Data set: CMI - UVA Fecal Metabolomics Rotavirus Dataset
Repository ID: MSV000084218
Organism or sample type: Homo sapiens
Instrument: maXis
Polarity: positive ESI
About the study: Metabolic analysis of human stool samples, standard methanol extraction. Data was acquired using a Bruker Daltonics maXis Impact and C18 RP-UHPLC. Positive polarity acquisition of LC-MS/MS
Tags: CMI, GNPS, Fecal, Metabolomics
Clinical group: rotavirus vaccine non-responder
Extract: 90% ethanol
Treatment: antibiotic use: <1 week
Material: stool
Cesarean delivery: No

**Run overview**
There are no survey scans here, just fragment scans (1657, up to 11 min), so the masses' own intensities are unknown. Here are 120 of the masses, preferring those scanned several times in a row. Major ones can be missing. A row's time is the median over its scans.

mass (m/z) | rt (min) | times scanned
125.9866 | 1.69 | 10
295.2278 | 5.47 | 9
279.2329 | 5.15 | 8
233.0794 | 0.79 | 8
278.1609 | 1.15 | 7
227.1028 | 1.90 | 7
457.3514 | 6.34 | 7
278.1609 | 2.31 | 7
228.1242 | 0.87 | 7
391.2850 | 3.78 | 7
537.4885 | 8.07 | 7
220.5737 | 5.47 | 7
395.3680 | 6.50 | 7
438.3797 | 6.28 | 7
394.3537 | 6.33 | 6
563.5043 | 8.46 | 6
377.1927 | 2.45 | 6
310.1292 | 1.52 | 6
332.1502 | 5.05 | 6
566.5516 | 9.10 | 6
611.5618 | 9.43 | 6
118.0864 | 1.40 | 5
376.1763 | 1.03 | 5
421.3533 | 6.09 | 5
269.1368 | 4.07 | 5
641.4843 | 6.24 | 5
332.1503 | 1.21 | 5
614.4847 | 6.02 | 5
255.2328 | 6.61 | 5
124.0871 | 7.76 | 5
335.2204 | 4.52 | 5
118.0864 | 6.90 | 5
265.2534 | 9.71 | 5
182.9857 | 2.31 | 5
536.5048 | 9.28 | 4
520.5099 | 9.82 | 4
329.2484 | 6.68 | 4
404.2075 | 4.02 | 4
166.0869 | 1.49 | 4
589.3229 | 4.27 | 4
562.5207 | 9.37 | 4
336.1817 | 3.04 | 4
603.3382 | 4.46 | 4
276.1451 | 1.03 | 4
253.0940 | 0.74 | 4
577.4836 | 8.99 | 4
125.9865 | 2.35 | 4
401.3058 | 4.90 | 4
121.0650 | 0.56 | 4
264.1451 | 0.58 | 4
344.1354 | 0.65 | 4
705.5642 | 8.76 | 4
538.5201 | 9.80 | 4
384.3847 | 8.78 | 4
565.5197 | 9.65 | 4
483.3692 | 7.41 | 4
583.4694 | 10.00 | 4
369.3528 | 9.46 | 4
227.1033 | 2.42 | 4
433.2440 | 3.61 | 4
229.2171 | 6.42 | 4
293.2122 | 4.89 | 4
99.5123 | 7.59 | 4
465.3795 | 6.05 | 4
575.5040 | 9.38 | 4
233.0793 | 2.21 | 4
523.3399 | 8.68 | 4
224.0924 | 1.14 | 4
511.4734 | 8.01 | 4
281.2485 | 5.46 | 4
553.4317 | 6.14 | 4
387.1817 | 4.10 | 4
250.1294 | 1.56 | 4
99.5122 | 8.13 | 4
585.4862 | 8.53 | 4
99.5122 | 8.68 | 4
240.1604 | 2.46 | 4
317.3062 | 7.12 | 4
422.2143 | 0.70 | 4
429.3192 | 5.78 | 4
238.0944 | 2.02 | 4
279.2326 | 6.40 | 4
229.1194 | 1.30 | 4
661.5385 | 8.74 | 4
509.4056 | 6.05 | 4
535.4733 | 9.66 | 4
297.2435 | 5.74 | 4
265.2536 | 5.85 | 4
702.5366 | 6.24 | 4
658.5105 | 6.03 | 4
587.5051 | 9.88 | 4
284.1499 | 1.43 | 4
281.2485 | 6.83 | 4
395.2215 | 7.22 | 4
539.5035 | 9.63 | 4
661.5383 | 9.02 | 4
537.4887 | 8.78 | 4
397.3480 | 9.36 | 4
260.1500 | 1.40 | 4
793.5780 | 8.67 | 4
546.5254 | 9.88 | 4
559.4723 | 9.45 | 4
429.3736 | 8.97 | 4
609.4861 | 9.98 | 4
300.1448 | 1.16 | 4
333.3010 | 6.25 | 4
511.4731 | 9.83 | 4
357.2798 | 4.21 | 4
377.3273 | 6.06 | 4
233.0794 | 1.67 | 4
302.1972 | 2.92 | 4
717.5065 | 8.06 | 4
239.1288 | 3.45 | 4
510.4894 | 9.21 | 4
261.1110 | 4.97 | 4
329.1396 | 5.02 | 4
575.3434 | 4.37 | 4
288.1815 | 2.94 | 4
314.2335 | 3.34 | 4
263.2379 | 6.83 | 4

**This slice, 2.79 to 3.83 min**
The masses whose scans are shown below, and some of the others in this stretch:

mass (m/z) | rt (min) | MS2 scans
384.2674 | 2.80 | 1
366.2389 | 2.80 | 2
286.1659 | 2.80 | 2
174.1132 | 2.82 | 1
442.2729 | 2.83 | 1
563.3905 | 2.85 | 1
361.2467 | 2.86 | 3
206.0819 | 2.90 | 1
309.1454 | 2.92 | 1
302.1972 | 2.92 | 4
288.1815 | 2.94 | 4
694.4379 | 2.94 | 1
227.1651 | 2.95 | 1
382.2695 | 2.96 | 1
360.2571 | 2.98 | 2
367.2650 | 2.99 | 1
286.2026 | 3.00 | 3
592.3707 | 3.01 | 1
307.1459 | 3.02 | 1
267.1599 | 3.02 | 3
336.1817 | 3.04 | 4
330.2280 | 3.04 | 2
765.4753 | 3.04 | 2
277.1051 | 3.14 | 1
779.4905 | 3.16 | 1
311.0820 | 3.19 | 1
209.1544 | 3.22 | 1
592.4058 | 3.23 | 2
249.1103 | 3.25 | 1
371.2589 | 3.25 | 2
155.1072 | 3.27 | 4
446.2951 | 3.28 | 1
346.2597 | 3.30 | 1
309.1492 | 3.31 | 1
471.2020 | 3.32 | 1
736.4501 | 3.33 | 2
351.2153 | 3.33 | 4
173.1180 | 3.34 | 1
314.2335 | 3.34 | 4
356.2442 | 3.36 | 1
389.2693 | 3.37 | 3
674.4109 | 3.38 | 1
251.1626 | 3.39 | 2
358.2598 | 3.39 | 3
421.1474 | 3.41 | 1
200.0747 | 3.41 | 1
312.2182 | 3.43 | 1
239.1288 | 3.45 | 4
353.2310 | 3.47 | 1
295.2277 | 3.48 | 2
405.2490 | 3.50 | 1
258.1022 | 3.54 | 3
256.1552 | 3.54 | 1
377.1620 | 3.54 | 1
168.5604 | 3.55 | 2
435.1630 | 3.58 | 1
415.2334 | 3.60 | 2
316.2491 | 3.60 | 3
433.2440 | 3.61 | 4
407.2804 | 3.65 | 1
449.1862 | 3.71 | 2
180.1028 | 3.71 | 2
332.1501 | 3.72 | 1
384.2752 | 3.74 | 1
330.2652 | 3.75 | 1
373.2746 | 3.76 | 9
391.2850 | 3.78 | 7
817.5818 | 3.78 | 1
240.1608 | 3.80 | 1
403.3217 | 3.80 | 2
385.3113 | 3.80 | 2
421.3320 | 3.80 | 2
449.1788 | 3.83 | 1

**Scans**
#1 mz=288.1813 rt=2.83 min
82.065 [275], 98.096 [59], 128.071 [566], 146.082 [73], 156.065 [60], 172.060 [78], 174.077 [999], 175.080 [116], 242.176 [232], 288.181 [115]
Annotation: Likely formula C14H25NO5 ([M+H]+, ion C14H26NO5+).
Fragment ions: m/z 82.065 C5H8N+; m/z 128.071 C6H10NO2+; m/z 146.082 C6H12NO3+; m/z 172.060 C7H10NO4+; m/z 174.077 C7H12NO4+; m/z 242.176 C13H24NO3+; m/z 288.181 C14H26NO5+ (precursor)

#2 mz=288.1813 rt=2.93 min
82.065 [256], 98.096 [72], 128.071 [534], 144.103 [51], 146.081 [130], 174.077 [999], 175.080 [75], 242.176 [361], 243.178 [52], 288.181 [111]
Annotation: Likely formula C14H25NO5 ([M+H]+, ion C14H26NO5+).
Fragment ions: m/z 82.065 C5H8N+; m/z 98.096 C6H12N+; m/z 128.071 C6H10NO2+; m/z 144.103 C7H14NO2+; m/z 146.081 C6H12NO3+; m/z 174.077 C7H12NO4+; m/z 242.176 C13H24NO3+; m/z 288.181 C14H26NO5+ (precursor)

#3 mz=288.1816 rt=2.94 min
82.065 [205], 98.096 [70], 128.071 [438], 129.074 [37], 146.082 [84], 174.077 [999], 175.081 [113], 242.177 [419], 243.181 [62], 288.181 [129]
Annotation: Likely formula C14H25NO5 ([M+H]+, ion C14H26NO5+).
Fragment ions: m/z 82.065 C5H8N+; m/z 98.096 C6H12N+; m/z 128.071 C6H10NO2+; m/z 146.082 C6H12NO3+; m/z 174.077 C7H12NO4+; m/z 242.177 C13H24NO3+; m/z 288.181 C14H26NO5+ (precursor)

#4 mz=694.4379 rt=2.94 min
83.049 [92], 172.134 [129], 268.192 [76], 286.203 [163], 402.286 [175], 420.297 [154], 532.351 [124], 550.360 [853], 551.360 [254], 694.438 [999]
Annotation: Ranked ion formulas (unconfirmed): C34H64NO13+ 0.85. Top candidate: [M+H]+ of C34H63NO13. If C34H64NO13+: fragment formulas: 551.360 C31H51O8+, 550.360 C27H52NO10+, 532.351 C27H50NO9+, 420.297 C21H42NO7+, 402.286 C21H40NO6+, 286.203 C15H28NO4+, 268.192 C15H26NO3+, 172.134 C9H18NO2+, 83.049 C5H7O+.

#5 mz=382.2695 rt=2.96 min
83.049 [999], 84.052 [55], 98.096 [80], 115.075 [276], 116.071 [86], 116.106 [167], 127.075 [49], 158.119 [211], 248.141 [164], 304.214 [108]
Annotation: Fragments with one fitting formula: 116.071 C5H10NO2+, 115.075 C6H11O2+.

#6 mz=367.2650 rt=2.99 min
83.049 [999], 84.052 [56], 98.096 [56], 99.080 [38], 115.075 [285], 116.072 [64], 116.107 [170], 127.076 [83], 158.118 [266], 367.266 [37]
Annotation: Fragments with one fitting formula: 158.118 C8H16NO2+, 127.076 C7H11O2+, 116.107 C6H14NO+, 116.072 C5H10NO2+, 115.075 C6H11O2+, 98.096 C6H12N+.

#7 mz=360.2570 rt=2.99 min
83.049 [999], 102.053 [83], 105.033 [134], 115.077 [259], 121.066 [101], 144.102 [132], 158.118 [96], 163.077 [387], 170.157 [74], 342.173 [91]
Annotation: Fragments with one fitting formula: 158.118 C8H16NO2+, 144.102 C7H14NO2+.

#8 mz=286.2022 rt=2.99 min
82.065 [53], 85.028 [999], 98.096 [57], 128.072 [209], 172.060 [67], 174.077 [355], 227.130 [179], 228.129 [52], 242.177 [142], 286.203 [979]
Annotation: Composition C15H28NO4+; not identified further.
Fragment ions: m/z 82.065 C5H8N+; m/z 85.028 C4H5O2+; m/z 98.096 C6H12N+; m/z 172.060 C7H10NO4+; m/z 174.077 C7H12NO4+; m/z 286.203 C15H28NO4+ (precursor)

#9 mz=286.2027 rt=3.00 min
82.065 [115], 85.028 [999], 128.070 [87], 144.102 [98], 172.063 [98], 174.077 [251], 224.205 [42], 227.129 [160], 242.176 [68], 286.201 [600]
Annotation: acylcarnitine; CAR 8:1; C15H27NO4; [M+H]+. Double-bond position and branching are not determined.
Fragment ions: m/z 82.065 C5H8N+; m/z 85.028 C4H5O2+; m/z 144.102 C7H14NO2+; m/z 174.077 C7H12NO4+; m/z 227.129 C12H19O4+; m/z 242.176 C13H24NO3+; m/z 286.201 C15H28NO4+ (precursor)

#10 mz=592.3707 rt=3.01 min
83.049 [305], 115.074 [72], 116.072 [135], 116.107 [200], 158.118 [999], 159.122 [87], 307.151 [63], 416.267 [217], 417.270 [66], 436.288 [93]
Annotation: Fragments with one fitting formula: 158.118 C8H16NO2+, 116.107 C6H14NO+.

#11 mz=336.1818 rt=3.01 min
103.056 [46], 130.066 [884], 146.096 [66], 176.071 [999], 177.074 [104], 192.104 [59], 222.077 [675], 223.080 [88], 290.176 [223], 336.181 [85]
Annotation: Likely formula C18H25NO5 ([M+H]+, ion C18H26NO5+).
Possible structures for C18H25NO5 [M+H]+ (probability): 0.17 CCCCCC(=O)CC(NC(Cc1ccccc1)C(=O)O)C(=O)O (in silico); 0.83 none of these
Fragment ions: m/z 130.066 C9H8N+; m/z 146.096 C10H12N+; m/z 176.071 C10H10NO2+; m/z 222.077 C11H12NO4+; m/z 290.176 C17H24NO3+; m/z 336.181 C18H26NO5+ (precursor)

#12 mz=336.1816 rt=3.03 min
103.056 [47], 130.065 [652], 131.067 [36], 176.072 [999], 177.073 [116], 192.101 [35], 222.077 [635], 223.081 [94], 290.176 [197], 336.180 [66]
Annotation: Likely formula C18H25NO5 ([M+H]+, ion C18H26NO5+).
Possible structures for C18H25NO5 [M+H]+ (probability): 0.17 CCCCCC(=O)CC(NC(Cc1ccccc1)C(=O)O)C(=O)O (in silico); 0.83 none of these
Fragment ions: m/z 130.065 C9H8N+; m/z 176.072 C10H10NO2+; m/z 222.077 C11H12NO4+; m/z 290.176 C17H24NO3+; m/z 336.180 C18H26NO5+ (precursor)

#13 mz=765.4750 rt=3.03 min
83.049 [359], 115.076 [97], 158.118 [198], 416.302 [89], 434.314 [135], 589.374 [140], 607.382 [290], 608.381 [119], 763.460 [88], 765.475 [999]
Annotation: Fragments with one fitting formula: 158.118 C8H16NO2+, 115.076 C6H11O2+.

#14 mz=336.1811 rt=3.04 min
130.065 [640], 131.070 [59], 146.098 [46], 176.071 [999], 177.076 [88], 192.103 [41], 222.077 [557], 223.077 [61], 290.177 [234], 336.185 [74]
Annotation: Likely formula C18H25NO5 ([M+H]+, ion C18H26NO5+).
Possible structures for C18H25NO5 [M+H]+ (probability): 0.17 CCCCCC(=O)CC(NC(Cc1ccccc1)C(=O)O)C(=O)O (in silico); 0.83 none of these
Fragment ions: m/z 130.065 C9H8N+; m/z 146.098 C10H12N+; m/z 176.071 C10H10NO2+; m/z 192.103 C11H14NO2+; m/z 222.077 C11H12NO4+; m/z 290.177 C17H24NO3+; m/z 336.185 C18H26NO5+ (precursor)

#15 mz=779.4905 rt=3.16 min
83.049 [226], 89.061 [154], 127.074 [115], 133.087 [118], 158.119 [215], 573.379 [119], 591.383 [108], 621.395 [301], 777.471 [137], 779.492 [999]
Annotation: Fragments with one fitting formula: 83.049 C5H7O+.

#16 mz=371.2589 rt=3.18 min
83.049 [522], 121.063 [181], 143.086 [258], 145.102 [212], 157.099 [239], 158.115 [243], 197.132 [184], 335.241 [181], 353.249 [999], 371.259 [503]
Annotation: Composition C24H35O3+; not identified further.
Fragment ions: m/z 83.049 C5H7O+; m/z 143.086 C11H11+; m/z 145.102 C11H13+; m/z 353.249 C24H33O2+; m/z 371.259 C24H35O3+ (precursor)

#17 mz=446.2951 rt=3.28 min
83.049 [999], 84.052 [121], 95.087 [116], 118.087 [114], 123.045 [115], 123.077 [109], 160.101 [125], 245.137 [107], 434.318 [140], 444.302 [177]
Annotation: Fragments with one fitting formula: 118.087 C5H12NO2+.

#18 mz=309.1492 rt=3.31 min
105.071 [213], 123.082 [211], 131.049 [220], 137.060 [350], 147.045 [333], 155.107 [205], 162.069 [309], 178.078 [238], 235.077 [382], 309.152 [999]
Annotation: Fragments with one fitting formula: 155.107 C9H15O2+, 105.071 C8H9+.

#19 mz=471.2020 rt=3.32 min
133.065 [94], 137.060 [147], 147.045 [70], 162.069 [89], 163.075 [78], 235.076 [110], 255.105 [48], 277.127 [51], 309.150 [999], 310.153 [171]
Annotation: Best ion formula, uncertain: C26H31O8+.
Fragment ions: m/z 133.065 C9H9O+; m/z 137.060 C8H9O2+; m/z 147.045 C9H7O2+; m/z 163.075 C10H11O2+; m/z 235.076 C16H11O2+; m/z 309.150 C20H21O3+

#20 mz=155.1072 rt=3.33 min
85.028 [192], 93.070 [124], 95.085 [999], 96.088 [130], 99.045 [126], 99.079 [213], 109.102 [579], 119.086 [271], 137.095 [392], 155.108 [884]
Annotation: Likely formula C9H14O2 ([M+H]+, ion C9H15O2+).
Possible structures for C9H14O2 [M+H]+ (probability): 0.14 5-pent-1-enyloxolan-2-one, CCCC=CC1CCC(=O)O1; 0.04 5-(3-methylbut-1-enyl)oxolan-2-one, CC(C)C=CC1CCC(=O)O1; 0.82 none of these
Fragment ions: m/z 85.028 C4H5O2+; m/z 93.070 C7H9+; m/z 95.085 C7H11+; m/z 99.045 C5H7O2+; m/z 109.102 C8H13+; m/z 119.086 C9H11+; m/z 155.108 C9H15O2+ (precursor)

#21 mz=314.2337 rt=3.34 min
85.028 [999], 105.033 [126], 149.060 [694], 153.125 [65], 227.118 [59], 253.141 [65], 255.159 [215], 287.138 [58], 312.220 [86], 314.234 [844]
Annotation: Composition C17H32NO4+; not identified further. Likely class: Fatty Acyls.
Fragment ions: m/z 85.028 C4H5O2+; m/z 105.033 C7H5O+; m/z 149.060 C9H9O2+; m/z 255.159 C14H23O4+; m/z 314.234 C17H32NO4+ (precursor)

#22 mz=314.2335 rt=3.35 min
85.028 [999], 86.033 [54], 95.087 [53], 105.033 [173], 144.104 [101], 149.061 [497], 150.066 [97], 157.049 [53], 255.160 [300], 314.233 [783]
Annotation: Composition C17H32NO4+; not identified further.
Fragment ions: m/z 85.028 C4H5O2+; m/z 95.087 C7H11+; m/z 105.033 C7H5O+; m/z 149.061 C9H9O2+; m/z 157.049 C7H9O4+; m/z 255.160 C14H23O4+; m/z 314.233 C17H32NO4+ (precursor)

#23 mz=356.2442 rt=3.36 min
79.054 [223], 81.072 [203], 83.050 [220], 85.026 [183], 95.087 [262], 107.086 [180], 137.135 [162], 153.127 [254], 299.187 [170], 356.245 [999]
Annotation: Best ion formula, uncertain: C19H34NO5+.

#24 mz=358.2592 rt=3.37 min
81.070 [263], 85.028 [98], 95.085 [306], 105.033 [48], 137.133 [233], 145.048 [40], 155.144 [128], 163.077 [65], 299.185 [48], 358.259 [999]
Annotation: Composition C19H36NO5+; not identified further.
Fragment ions: m/z 81.070 C6H9+; m/z 85.028 C4H5O2+; m/z 95.085 C7H11+; m/z 105.033 C7H5O+; m/z 137.133 C10H17+; m/z 155.144 C10H19O+; m/z 299.185 C16H27O5+; m/z 358.259 C19H36NO5+ (precursor)

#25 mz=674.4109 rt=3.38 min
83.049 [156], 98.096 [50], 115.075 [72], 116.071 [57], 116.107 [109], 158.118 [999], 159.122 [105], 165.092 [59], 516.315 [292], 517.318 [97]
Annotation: Likely formula C34H59NO12 ([M+H]+, ion C34H60NO12+).
Fragment ions: m/z 83.049 C5H7O+; m/z 115.075 C6H11O2+; m/z 116.071 C5H10NO2+; m/z 116.107 C6H14NO+; m/z 158.118 C8H16NO2+; m/z 165.092 C10H13O2+

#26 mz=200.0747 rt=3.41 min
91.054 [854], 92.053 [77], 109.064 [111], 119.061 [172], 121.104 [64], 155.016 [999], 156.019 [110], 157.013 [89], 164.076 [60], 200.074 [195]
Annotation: Composition C9H14NO2S+; not identified further. Likely class: Benzene and substituted derivatives.
Fragment ions: m/z 91.054 C7H7+; m/z 92.053 C3H10NS+; m/z 155.016 C7H7O2S+; m/z 200.074 C9H14NO2S+ (precursor)

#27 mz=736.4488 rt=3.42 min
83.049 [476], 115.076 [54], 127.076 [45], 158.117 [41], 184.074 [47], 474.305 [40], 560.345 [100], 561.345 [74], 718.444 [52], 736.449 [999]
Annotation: Best ion formula, uncertain: C36H66NO14+.
Fragment ions: m/z 83.049 C5H7O+; m/z 115.076 C6H11O2+; m/z 127.076 C7H11O2+; m/z 474.305 C24H44NO8+; m/z 560.345 C28H50NO10+; m/z 736.449 C36H66NO14+ (precursor)

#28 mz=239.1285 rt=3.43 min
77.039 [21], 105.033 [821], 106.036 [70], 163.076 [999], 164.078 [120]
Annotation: Likely formula C13H18O4 ([M+H]+, ion C13H19O4+).
Fragment ions: m/z 105.033 C7H5O+; m/z 163.076 C10H11O2+

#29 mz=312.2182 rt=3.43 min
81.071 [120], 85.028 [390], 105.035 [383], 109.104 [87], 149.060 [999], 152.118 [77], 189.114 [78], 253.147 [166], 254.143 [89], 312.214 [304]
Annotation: Best ion formula, uncertain: C17H30NO4+.
Fragment ions: m/z 81.071 C6H9+; m/z 85.028 C4H5O2+; m/z 105.035 C7H5O+; m/z 149.060 C9H9O2+; m/z 312.214 C17H30NO4+ (precursor)

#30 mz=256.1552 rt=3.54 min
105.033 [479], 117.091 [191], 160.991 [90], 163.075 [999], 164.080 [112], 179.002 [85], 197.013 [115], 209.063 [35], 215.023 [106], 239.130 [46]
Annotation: Likely formula C13H18O4 ([M+NH4]+, ion C13H22NO4+).
Possible structures for C13H18O4 [M+NH4]+ (probability): 0.28 1-(2-hydroxypropoxy)propan-2-yl benzoate, CC(O)COCC(C)OC(=O)c1ccccc1; 0.09 1-(1-hydroxypropan-2-yloxy)propan-2-yl benzoate, CC(CO)OCC(C)OC(=O)c1ccccc1; 0.07 2-(2-hydroxypropoxy)propyl benzoate, CC(O)COC(C)COC(=O)c1ccccc1; 0.03 2-(1-hydroxypropan-2-yloxy)propyl benzoate, CC(CO)OC(C)COC(=O)c1ccccc1; 0.53 none of these
Fragment ions: m/z 105.033 C7H5O+; m/z 117.091 C6H13O2+; m/z 163.075 C10H11O2+

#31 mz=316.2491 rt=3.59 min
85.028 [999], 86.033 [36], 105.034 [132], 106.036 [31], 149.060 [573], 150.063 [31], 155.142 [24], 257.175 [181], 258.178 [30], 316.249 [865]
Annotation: Composition C17H34NO4+; not identified further.
Fragment ions: m/z 85.028 C4H5O2+; m/z 105.034 C7H5O+; m/z 149.060 C9H9O2+; m/z 257.175 C14H25O4+; m/z 316.249 C17H34NO4+ (precursor)

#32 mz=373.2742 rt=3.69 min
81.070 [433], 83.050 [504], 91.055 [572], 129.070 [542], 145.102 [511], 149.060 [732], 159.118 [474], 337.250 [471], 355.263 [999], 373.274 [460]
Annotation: Composition C24H37O3+; not identified further.
Fragment ions: m/z 81.070 C6H9+; m/z 83.050 C5H7O+; m/z 91.055 C7H7+; m/z 129.070 C10H9+; m/z 145.102 C11H13+; m/z 149.060 C9H9O2+; m/z 159.118 C12H15+; m/z 355.263 C24H35O2+; m/z 373.274 C24H37O3+ (precursor)

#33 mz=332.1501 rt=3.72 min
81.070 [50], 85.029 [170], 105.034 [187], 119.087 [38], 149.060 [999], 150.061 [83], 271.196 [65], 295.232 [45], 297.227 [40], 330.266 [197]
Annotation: Composition C18H22NO5+; not identified further.
Fragment ions: m/z 81.070 C6H9+; m/z 85.029 C4H5O2+; m/z 105.034 C7H5O+; m/z 149.060 C9H9O2+

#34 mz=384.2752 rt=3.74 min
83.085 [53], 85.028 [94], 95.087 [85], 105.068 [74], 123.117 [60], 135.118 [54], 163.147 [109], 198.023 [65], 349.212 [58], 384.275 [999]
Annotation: Best ion formula, uncertain: C21H38NO5+.

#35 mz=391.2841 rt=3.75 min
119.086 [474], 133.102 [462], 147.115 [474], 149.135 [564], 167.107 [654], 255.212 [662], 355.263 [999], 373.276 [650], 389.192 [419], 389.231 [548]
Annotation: Best ion formula, uncertain: C24H39O4+.

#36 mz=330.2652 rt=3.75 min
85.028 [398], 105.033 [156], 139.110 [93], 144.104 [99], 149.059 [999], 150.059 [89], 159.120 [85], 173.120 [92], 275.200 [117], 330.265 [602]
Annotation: Best ion formula, uncertain: C18H36NO4+.

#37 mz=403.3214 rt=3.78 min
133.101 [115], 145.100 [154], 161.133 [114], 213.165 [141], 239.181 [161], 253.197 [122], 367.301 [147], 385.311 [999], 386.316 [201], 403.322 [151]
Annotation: Composition C26H43O3+; not identified further.
Fragment ions: m/z 133.101 C10H13+; m/z 161.133 C12H17+; m/z 367.301 C26H39O+; m/z 385.311 C26H41O2+; m/z 403.322 C26H43O3+ (precursor)

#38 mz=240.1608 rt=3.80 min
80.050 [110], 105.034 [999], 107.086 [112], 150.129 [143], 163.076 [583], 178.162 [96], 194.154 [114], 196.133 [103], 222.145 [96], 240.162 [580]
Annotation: Ranked ion formulas (unconfirmed): C13H22NO3+ 0.77. Top candidate: [M+H]+ of C13H21NO3. If C13H22NO3+: fragment formulas: 196.133 C11H18NO2+, 194.154 C12H20NO+, 163.076 C10H11O2+, 107.086 C8H11+, 105.034 C7H5O+, 80.050 C5H6N+.

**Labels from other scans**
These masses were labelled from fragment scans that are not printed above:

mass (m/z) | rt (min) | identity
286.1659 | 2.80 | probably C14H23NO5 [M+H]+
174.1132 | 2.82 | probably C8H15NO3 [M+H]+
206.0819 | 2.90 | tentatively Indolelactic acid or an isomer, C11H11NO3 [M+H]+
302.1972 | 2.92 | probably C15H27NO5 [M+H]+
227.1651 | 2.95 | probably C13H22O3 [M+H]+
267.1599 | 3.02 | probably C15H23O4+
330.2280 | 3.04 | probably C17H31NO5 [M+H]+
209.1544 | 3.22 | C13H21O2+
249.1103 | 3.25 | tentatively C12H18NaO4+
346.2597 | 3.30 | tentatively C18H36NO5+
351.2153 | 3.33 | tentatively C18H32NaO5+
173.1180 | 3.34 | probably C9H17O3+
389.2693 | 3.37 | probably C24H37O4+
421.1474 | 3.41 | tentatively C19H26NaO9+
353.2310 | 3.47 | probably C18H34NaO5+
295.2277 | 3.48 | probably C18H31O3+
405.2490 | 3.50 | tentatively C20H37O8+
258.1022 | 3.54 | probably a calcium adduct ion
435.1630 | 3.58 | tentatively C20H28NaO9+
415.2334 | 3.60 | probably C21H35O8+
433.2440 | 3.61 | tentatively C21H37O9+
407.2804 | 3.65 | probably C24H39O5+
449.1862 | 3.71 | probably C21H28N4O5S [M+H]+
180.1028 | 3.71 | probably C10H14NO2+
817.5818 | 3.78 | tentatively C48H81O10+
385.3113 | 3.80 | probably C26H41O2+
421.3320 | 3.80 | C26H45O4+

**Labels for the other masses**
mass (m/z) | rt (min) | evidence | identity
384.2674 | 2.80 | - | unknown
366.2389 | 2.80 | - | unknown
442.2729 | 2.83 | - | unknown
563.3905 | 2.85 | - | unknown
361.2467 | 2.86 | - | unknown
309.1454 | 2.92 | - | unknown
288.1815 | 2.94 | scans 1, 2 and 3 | probably C14H25NO5 [M+H]+
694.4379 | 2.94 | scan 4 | unknown
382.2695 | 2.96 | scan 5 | unknown
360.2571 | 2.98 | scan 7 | unknown
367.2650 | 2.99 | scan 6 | unknown
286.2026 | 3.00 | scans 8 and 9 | CAR 8:1, C15H27NO4 [M+H]+
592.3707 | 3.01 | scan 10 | unknown
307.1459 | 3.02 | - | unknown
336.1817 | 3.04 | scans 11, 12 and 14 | probably C18H25NO5 [M+H]+
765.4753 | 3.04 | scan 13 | unknown
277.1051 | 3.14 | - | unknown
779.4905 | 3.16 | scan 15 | unknown
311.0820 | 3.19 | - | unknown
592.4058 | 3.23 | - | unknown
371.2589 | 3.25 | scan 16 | C24H35O3+
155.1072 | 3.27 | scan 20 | probably C9H14O2 [M+H]+
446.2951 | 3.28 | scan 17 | unknown
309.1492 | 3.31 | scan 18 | unknown
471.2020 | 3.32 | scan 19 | tentatively C26H31O8+
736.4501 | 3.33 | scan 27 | tentatively C36H66NO14+
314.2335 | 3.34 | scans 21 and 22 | C17H32NO4+
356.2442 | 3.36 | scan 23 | tentatively C19H34NO5+
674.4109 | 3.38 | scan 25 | probably C34H59NO12 [M+H]+
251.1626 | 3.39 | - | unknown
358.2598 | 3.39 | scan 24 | C19H36NO5+
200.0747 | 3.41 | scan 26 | C9H14NO2S+
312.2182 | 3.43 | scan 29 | tentatively C17H30NO4+
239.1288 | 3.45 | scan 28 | probably C13H18O4 [M+H]+
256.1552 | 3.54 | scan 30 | probably C13H18O4 [M+NH4]+
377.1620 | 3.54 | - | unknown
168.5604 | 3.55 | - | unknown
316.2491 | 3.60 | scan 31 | C17H34NO4+
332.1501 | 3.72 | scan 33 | C18H22NO5+
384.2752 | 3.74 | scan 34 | tentatively C21H38NO5+
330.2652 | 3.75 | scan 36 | tentatively C18H36NO4+
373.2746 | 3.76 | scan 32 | C24H37O3+
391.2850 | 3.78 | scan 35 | tentatively C24H39O4+
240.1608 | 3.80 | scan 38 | unknown
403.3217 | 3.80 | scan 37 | C26H43O3+
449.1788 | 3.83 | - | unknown